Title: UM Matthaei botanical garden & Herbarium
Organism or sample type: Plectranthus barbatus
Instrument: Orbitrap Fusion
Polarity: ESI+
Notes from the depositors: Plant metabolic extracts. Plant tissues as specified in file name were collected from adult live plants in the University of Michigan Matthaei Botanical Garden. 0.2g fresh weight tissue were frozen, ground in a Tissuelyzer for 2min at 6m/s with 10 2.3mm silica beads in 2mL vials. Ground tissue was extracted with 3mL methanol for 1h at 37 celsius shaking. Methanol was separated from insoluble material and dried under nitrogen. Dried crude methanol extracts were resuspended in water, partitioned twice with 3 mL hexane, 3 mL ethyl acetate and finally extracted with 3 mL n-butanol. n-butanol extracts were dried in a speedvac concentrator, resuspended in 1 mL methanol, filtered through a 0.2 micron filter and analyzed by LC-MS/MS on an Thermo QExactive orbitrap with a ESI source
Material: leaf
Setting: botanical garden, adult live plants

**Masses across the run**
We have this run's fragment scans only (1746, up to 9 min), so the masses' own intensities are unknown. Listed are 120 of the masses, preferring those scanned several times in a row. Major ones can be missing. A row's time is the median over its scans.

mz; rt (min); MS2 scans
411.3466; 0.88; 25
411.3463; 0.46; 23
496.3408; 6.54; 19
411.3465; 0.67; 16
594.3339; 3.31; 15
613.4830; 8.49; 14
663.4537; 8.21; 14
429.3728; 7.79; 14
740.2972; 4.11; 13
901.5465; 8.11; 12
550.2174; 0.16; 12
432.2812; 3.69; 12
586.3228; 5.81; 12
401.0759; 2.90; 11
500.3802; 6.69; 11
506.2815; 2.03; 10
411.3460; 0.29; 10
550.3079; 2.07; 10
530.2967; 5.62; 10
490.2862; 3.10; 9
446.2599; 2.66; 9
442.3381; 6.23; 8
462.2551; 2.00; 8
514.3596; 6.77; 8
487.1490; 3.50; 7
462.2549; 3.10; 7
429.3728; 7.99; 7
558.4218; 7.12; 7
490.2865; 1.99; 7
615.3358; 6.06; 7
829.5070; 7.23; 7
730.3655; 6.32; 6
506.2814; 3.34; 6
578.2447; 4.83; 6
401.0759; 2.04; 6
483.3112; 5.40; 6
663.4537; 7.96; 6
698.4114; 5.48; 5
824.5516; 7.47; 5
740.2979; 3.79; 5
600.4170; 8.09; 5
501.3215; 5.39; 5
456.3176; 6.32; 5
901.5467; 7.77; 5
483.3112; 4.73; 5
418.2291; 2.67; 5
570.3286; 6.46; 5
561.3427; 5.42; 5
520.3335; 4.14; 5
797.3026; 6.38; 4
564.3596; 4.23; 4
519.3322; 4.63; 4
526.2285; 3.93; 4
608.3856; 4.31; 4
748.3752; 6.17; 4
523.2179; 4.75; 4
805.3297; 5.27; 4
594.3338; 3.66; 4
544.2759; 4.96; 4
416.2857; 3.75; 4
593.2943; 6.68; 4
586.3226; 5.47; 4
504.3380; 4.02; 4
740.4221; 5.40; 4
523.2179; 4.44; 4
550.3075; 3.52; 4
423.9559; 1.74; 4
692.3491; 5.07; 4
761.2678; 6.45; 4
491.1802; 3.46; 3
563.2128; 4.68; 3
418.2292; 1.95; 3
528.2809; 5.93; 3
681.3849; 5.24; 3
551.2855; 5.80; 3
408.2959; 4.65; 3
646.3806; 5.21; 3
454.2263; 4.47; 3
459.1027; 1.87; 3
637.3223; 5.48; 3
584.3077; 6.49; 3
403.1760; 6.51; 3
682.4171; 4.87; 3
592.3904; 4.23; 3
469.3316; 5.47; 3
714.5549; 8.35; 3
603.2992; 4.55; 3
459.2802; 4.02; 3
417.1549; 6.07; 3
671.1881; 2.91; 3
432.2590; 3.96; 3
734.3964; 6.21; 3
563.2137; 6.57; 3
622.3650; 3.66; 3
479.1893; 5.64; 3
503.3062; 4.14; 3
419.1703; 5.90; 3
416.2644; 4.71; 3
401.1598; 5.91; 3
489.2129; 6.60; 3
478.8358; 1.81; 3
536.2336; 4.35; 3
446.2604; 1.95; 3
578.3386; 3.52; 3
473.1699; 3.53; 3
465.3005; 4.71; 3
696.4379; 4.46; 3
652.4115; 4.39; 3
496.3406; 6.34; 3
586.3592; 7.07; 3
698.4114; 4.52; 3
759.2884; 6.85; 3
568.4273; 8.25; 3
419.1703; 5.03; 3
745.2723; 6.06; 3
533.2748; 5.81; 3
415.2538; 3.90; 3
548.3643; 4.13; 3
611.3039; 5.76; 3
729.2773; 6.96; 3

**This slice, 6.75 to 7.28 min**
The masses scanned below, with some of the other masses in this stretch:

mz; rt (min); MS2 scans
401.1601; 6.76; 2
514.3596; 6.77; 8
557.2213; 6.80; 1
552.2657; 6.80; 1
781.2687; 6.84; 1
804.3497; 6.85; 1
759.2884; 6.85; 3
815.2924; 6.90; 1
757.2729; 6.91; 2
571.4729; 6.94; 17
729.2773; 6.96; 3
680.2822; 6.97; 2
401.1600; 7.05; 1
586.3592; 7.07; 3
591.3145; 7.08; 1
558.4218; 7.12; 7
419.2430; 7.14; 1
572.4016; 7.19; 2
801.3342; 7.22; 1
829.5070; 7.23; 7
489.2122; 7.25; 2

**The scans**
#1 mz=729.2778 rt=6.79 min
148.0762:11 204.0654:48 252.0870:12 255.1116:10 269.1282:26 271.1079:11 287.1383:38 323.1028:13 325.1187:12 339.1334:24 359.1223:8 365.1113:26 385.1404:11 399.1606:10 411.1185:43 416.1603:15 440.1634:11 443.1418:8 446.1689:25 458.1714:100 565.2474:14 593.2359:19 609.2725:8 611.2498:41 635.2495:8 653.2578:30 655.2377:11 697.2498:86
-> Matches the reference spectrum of Sao-PxB. Formula C38H40N4O11, ion [M+H]+, structure CC1=C(C=C)C(=O)NC1=Cc1[nH]c(C2c3[nH]c(Cc4[nH]c(C=O)c(C)c4CCOC(=O)CC(=O)O)c(C)c3C(=O)C2C(=O)OC)c(CCC(=O)O)c1C.
Annotated peaks: 697.2498 C37H37N4O10+ (CH4O lost); 609.2725 C35H37N4O6+; 593.2359 C31H35N3O9+•; 565.2474 C35H35NO6+•; 458.1714 C26H24N3O5+; 446.1689 C22H26N2O8+•; 443.1418 C17H23N4O10+; 416.1603 C24H22N3O4+; 411.1185 C21H19N2O7+; 385.1404 C20H21N2O6+; 365.1113 C17H19NO8+•; 339.1334 C19H19N2O4+; 325.1187 C18H17N2O4+; 323.1028 C18H15N2O4+; 287.1383 C16H19N2O3+ (piece *c1[nH]c(C=C2NC(=O)C(C=C)=C2C)c(C)c1CCC(=O)O); 271.1079 C15H15N2O3+; 269.1282 C16H17N2O2+; 252.0870 C12H14NO5+ (piece *Cc1[nH]c(C=O)c(C)c1CCOC(=O)CC(=O)O); 204.0654 C11H10NO3+; 148.0762 C9H10NO+

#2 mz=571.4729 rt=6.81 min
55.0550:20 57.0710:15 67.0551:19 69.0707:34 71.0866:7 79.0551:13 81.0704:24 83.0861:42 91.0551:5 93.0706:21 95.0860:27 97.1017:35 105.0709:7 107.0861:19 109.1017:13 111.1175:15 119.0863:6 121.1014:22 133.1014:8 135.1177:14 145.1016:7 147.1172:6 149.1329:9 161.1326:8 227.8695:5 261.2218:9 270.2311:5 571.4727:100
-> Best ion formula, uncertain: C37H63O4+.
Annotated peaks: 571.4727 precursor; 261.2218 C18H29O+; 161.1326 C12H17+; 149.1329 C11H17+; 147.1172 C11H15+; 145.1016 C11H13+; 135.1177 C10H15+; 133.1014 C10H13+; 121.1014 C9H13+; 119.0863 C9H11+; 111.1175 C8H15+; 109.1017 C8H13+; 107.0861 C8H11+; 105.0709 C8H9+; 97.1017 C7H13+; 95.0860 C7H11+; 93.0706 C7H9+; 91.0551 C7H7+; 83.0861 C6H11+; 81.0704 C6H9+; 79.0551 C6H7+; 71.0866 C5H11+; 69.0707 C5H9+; 67.0551 C5H7+; 55.0550 C4H7+

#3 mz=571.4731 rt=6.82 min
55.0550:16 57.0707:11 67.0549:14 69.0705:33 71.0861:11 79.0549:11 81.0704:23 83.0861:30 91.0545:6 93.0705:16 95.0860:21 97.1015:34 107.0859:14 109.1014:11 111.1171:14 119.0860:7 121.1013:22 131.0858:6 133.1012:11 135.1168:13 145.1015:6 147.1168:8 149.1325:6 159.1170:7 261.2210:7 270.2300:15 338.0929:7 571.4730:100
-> Best ion formula, uncertain: C37H63O4+.
Annotated peaks: 571.4730 precursor; 261.2210 C18H29O+; 159.1170 C12H15+; 149.1325 C11H17+; 147.1168 C11H15+; 145.1015 C11H13+; 135.1168 C10H15+; 133.1012 C10H13+; 131.0858 C10H11+; 121.1013 C9H13+; 119.0860 C9H11+; 111.1171 C8H15+; 109.1014 C8H13+; 107.0859 C8H11+; 97.1015 C7H13+; 95.0860 C7H11+; 93.0705 C7H9+; 91.0545 C7H7+; 83.0861 C6H11+; 81.0704 C6H9+; 79.0549 C6H7+; 71.0861 C5H11+; 69.0705 C5H9+; 67.0549 C5H7+; 57.0707 C4H9+; 55.0550 C4H7+

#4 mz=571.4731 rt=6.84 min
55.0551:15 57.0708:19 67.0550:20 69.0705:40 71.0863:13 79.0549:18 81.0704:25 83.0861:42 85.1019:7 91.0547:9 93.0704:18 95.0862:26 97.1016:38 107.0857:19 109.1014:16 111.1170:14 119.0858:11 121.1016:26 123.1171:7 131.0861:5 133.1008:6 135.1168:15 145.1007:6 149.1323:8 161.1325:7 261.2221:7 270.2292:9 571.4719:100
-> Best ion formula, uncertain: C37H63O4+.
Annotated peaks: 571.4719 precursor; 261.2221 C18H29O+; 161.1325 C12H17+; 149.1323 C11H17+; 145.1007 C11H13+; 135.1168 C10H15+; 133.1008 C10H13+; 131.0861 C10H11+; 123.1171 C9H15+; 121.1016 C9H13+; 119.0858 C9H11+; 111.1170 C8H15+; 109.1014 C8H13+; 107.0857 C8H11+; 97.1016 C7H13+; 95.0862 C7H11+; 93.0704 C7H9+; 91.0547 C7H7+; 85.1019 C6H13+; 83.0861 C6H11+; 81.0704 C6H9+; 79.0549 C6H7+; 71.0863 C5H11+; 69.0705 C5H9+; 67.0550 C5H7+; 57.0708 C4H9+; 55.0551 C4H7+

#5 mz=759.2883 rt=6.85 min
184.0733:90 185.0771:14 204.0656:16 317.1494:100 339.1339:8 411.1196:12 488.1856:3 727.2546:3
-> Formula candidates: C39H43N4O12+, score 0.19.

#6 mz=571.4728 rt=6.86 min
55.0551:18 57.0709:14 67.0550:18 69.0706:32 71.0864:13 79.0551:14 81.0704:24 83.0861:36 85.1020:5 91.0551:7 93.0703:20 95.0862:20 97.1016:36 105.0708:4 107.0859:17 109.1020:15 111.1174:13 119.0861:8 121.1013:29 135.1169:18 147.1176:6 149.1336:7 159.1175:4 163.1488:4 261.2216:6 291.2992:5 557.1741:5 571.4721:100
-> Best ion formula, uncertain: C37H63O4+.
Annotated peaks: 571.4721 precursor; 261.2216 C18H29O+; 163.1488 C12H19+; 159.1175 C12H15+; 149.1336 C11H17+; 147.1176 C11H15+; 135.1169 C10H15+; 121.1013 C9H13+; 119.0861 C9H11+; 111.1174 C8H15+; 109.1020 C8H13+; 107.0859 C8H11+; 105.0708 C8H9+; 97.1016 C7H13+; 95.0862 C7H11+; 93.0703 C7H9+; 91.0551 C7H7+; 85.1020 C6H13+; 83.0861 C6H11+; 81.0704 C6H9+; 79.0551 C6H7+; 71.0864 C5H11+; 69.0706 C5H9+; 67.0550 C5H7+; 57.0709 C4H9+; 55.0551 C4H7+

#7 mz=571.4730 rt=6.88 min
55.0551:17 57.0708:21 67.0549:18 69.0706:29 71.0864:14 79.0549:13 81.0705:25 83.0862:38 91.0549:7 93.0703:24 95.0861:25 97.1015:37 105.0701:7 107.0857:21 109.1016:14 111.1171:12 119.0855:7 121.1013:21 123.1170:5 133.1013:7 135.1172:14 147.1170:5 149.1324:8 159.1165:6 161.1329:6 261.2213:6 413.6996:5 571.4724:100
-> Best ion formula, uncertain: C37H63O4+.
Annotated peaks: 571.4724 precursor; 261.2213 C18H29O+; 161.1329 C12H17+; 159.1165 C12H15+; 149.1324 C11H17+; 147.1170 C11H15+; 135.1172 C10H15+; 133.1013 C10H13+; 123.1170 C9H15+; 121.1013 C9H13+; 119.0855 C9H11+; 111.1171 C8H15+; 109.1016 C8H13+; 107.0857 C8H11+; 105.0701 C8H9+; 97.1015 C7H13+; 95.0861 C7H11+; 93.0703 C7H9+; 91.0549 C7H7+; 83.0862 C6H11+; 81.0705 C6H9+; 79.0549 C6H7+; 71.0864 C5H11+; 69.0706 C5H9+; 67.0549 C5H7+; 57.0708 C4H9+; 55.0551 C4H7+

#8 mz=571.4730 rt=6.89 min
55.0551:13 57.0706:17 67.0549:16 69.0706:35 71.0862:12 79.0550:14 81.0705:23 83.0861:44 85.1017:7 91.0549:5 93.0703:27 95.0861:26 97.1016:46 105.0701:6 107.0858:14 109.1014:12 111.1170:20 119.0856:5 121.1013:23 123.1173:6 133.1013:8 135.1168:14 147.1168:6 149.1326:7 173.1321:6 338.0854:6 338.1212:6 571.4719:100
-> Best ion formula, uncertain: C37H63O4+.
Annotated peaks: 571.4719 precursor; 173.1321 C13H17+; 149.1326 C11H17+; 147.1168 C11H15+; 135.1168 C10H15+; 133.1013 C10H13+; 123.1173 C9H15+; 121.1013 C9H13+; 119.0856 C9H11+; 111.1170 C8H15+; 109.1014 C8H13+; 107.0858 C8H11+; 105.0701 C8H9+; 97.1016 C7H13+; 95.0861 C7H11+; 93.0703 C7H9+; 91.0549 C7H7+; 85.1017 C6H13+; 83.0861 C6H11+; 81.0705 C6H9+; 79.0550 C6H7+; 71.0862 C5H11+; 69.0706 C5H9+; 67.0549 C5H7+; 57.0706 C4H9+; 55.0551 C4H7+

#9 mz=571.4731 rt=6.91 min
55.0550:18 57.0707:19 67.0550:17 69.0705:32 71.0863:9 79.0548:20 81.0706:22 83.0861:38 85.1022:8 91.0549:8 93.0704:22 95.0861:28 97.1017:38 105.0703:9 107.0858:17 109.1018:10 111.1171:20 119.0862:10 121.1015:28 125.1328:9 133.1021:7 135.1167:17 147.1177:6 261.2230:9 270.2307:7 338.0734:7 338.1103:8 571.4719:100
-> Best ion formula, uncertain: C37H63O4+.
Annotated peaks: 571.4719 precursor; 147.1177 C11H15+; 135.1167 C10H15+; 133.1021 C10H13+; 125.1328 C9H17+; 121.1015 C9H13+; 119.0862 C9H11+; 111.1171 C8H15+; 109.1018 C8H13+; 107.0858 C8H11+; 105.0703 C8H9+; 97.1017 C7H13+; 95.0861 C7H11+; 93.0704 C7H9+; 91.0549 C7H7+; 85.1022 C6H13+; 83.0861 C6H11+; 81.0706 C6H9+; 79.0548 C6H7+; 71.0863 C5H11+; 69.0705 C5H9+; 67.0550 C5H7+; 57.0707 C4H9+; 55.0550 C4H7+

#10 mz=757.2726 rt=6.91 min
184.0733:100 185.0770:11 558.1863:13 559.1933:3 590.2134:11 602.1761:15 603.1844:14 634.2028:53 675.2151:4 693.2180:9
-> Precursor ion composition C30H51N2O16P2+; no structure assigned.
Annotated peaks: 693.2180 C28H43N2O14P2+; 634.2028 C23H42NO15P2+; 602.1761 C22H38NO14P2+; 558.1863 C21H38NO12P2+; 184.0733 C5H15NO4P+

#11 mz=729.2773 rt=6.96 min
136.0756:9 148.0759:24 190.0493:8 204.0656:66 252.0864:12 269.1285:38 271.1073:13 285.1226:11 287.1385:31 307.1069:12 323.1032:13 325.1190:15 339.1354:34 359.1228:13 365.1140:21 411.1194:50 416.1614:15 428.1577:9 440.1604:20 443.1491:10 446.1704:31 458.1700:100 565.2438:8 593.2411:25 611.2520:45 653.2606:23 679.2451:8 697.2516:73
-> [M+H]+ of C38H40N4O11. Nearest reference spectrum Sao-PxB, C=CC1=C(C)C(=Cc2[nH]c(C3c4[nH]c(Cc5[nH]c(C=O)c(C)c5CCOC(=O)CC(=O)O)c(C)c4C(=O)C3C(=O)OC)c(CCC(=O)O)c2C)NC1=O; the fit is partial, so an isomer is as likely.
Annotated peaks: 697.2516 C37H37N4O10+ (CH4O lost); 653.2606 C36H37N4O8+ (C2H4O3 lost); 611.2520 C34H35N4O7+; 458.1700 C26H24N3O5+; 446.1704 C25H24N3O5+; 440.1604 C26H22N3O4+; 416.1614 C24H22N3O4+; 411.1194 C21H19N2O7+; 365.1140 C20H17N2O5+; 339.1354 C19H19N2O4+; 325.1190 C18H17N2O4+; 323.1032 C18H15N2O4+; 307.1069 C18H15N2O3+; 287.1385 C16H19N2O3+; 285.1226 C16H17N2O3+; 271.1073 C15H15N2O3+; 269.1285 C16H17N2O2+; 252.0864 C12H14NO5+; 204.0656 C11H10NO3+; 190.0493 C10H8NO3+; 148.0759 C9H10NO+; 136.0756 C8H10NO+

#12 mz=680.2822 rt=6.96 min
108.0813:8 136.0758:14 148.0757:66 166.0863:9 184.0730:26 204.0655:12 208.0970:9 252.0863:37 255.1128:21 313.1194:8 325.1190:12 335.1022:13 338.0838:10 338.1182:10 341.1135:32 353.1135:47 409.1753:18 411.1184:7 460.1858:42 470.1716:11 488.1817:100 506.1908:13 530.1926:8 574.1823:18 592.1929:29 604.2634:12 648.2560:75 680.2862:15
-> Formula candidates: C35H42N3O11+, score 0.12. Mass differences fit CH4O to 648.2560. By mass alone: 136.0758 C8H10NO+, 108.0813 C7H10N+.

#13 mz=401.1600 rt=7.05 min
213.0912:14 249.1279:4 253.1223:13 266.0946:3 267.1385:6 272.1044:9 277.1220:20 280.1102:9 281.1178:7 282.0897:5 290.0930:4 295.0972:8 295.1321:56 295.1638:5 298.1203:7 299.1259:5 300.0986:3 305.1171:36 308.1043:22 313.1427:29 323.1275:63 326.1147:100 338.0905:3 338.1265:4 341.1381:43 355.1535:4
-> Composition C22H25O7+; not identified further. (p = 0.98). Likely class: Prenol lipids.
Annotated peaks: 341.1381 C20H21O5+ (C2H4O2 lost); 326.1147 C19H18O5+•; 323.1275 C20H19O4+ (C2H6O3 lost); 313.1427 C19H21O4+ (C3H4O3 lost); 308.1043 C19H16O4+•; 305.1171 C20H17O3+; 295.1321 C19H19O3+; 295.0972 C18H15O4+; 281.1178 C18H17O3+; 277.1220 C19H17O2+; 267.1385 C18H19O2+; 253.1223 C17H17O2+; 213.0912 C14H13O2+

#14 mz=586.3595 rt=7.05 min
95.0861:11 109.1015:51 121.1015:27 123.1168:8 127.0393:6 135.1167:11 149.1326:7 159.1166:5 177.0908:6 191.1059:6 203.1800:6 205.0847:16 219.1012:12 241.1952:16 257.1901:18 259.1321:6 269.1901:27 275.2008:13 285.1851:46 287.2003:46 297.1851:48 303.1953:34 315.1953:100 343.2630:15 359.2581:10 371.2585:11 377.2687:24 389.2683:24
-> Ion C30H52NO10+, likely [M+NH4]+ of C30H48O10; structure open. (p = 0.95).
Annotated peaks: 389.2683 C24H37O4+; 377.2687 C23H37O4+; 359.2581 C23H35O3+; 343.2630 C23H35O2+; 315.1953 C20H27O3+; 303.1953 C19H27O3+; 297.1851 C20H25O2+; 287.2003 C19H27O2+; 285.1851 C19H25O2+; 275.2008 C18H27O2+; 269.1901 C19H25O+; 257.1901 C18H25O+; 241.1952 C18H25+; 219.1012 C13H15O3+; 203.1800 C15H23+; 191.1059 C12H15O2+; 177.0908 C11H13O2+; 159.1166 C12H15+; 149.1326 C11H17+; 135.1167 C10H15+; 127.0393 C6H7O3+; 123.1168 C9H15+; 121.1015 C9H13+; 109.1015 C8H13+; 95.0861 C7H11+

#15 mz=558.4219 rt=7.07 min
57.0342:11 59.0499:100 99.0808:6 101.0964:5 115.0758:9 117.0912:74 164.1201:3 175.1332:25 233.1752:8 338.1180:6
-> C27H56O10, seen as [M+NH4]+; assigned to PPG (9), CC(O)COC(C)COC(C)COC(C)COC(C)COC(C)COC(C)COC(C)COC(C)CO. (p = 0.96). Likely class: Organooxygen compounds.
Possible structures for C27H56O10 [M+NH4]+ (probability): PPG (9), CC(O)COC(C)COC(C)COC(C)COC(C)COC(C)COC(C)COC(C)COC(C)CO 96%; none of these 4%
Annotated peaks: 233.1752 C12H25O4+; 175.1332 C9H19O3+; 117.0912 C6H13O2+; 115.0758 C6H11O2+; 101.0964 C6H13O+; 99.0808 C6H11O+; 59.0499 C3H7O+; 57.0342 C3H5O+

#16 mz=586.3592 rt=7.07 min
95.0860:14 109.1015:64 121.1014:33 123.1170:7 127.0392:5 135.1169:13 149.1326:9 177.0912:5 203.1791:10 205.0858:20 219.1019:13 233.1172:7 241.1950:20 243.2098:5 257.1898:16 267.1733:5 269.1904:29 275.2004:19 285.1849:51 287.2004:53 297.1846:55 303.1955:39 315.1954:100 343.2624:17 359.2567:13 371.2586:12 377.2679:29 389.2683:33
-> Ion C30H52NO10+, likely [M+NH4]+ of C30H48O10; structure open. (p = 0.95).
Annotated peaks: 389.2683 C24H37O4+; 377.2679 C23H37O4+; 343.2624 C23H35O2+; 315.1954 C20H27O3+; 303.1955 C19H27O3+; 297.1846 C20H25O2+; 287.2004 C19H27O2+; 285.1849 C19H25O2+; 275.2004 C18H27O2+; 269.1904 C19H25O+; 257.1898 C18H25O+; 241.1950 C18H25+; 233.1172 C14H17O3+; 219.1019 C13H15O3+; 205.0858 C12H13O3+; 203.1791 C15H23+; 177.0912 C11H13O2+; 149.1326 C11H17+; 135.1169 C10H15+; 127.0392 C6H7O3+; 123.1170 C9H15+; 121.1014 C9H13+; 109.1015 C8H13+; 95.0860 C7H11+

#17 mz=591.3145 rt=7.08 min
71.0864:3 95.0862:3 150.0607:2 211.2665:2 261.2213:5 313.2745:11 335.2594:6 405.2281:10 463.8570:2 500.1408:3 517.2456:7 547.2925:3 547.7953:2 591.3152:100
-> Elutes with scan 14, and together they fit one molecule, C30H48O10, as [M+NH4]+ there and [M+Na]+ here. So this ion is probably C30H48NaO10+.
Annotated peaks: 591.3152 precursor; 405.2281 C23H33O6+; 335.2594 C21H35O3+; 313.2745 C19H37O3+; 261.2213 C18H29O+; 95.0862 C7H11+; 71.0864 C5H11+

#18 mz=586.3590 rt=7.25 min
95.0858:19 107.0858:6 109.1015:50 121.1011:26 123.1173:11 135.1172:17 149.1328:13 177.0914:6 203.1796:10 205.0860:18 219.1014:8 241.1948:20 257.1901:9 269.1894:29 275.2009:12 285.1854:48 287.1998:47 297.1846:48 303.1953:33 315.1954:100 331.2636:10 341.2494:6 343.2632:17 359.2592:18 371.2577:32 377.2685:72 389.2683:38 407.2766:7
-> Ion C30H52NO10+, likely [M+NH4]+ of C30H48O10; structure open. (p = 0.94).
Annotated peaks: 389.2683 C24H37O4+; 377.2685 C23H37O4+; 359.2592 C23H35O3+; 343.2632 C23H35O2+; 331.2636 C22H35O2+; 315.1954 C20H27O3+; 303.1953 C19H27O3+; 297.1846 C20H25O2+; 287.1998 C19H27O2+; 285.1854 C19H25O2+; 275.2009 C18H27O2+; 269.1894 C19H25O+; 257.1901 C18H25O+; 241.1948 C18H25+; 219.1014 C13H15O3+; 205.0860 C12H13O3+; 203.1796 C15H23+; 177.0914 C11H13O2+; 149.1328 C11H17+; 135.1172 C10H15+; 123.1173 C9H15+; 121.1011 C9H13+; 109.1015 C8H13+; 107.0858 C8H11+; 95.0858 C7H11+

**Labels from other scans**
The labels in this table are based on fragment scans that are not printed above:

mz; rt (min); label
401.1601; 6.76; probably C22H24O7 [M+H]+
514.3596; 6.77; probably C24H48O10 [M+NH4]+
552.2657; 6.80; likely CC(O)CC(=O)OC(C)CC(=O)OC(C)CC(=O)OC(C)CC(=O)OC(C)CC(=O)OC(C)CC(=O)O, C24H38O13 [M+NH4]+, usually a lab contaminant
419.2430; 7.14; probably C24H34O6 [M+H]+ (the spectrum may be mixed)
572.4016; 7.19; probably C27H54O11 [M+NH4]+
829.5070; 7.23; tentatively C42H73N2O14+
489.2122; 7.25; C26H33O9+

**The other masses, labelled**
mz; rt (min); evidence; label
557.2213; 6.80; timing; probably [M+Na]+ of the molecule that gives 552.2657 (C24H38O13), usually a lab contaminant
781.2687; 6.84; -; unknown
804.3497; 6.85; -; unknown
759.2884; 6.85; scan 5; unknown
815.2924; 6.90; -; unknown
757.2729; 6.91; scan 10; C30H51N2O16P2+
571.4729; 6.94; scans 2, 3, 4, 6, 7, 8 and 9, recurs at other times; tentatively C37H63O4+ (perhaps background, or a peak's tail)
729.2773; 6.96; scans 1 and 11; putatively Sao-PxB, C38H40N4O11 [M+H]+
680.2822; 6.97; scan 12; unknown
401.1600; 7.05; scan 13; C22H25O7+
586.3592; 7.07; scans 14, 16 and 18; probably C30H48O10 [M+NH4]+
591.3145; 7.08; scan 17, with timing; probably [M+Na]+ of the molecule that gives 586.3592 (C30H48O10)
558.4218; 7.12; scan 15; PPG (9), C27H56O10 [M+NH4]+, usually a lab contaminant
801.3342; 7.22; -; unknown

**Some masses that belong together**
- At 6.80 min, 2 masses probably come from one molecule, likely CC(O)CC(=O)OC(C)CC(=O)OC(C)CC(=O)OC(C)CC(=O)OC(C)CC(=O)OC(C)CC(=O)O (C24H38O13), usually a lab contaminant: 552.2657 [M+NH4]+ and 557.2213 [M+Na]+.
- At 7.07 min, 2 masses probably come from one molecule, C30H48O10: 586.3592 [M+NH4]+ and 591.3145 [M+Na]+.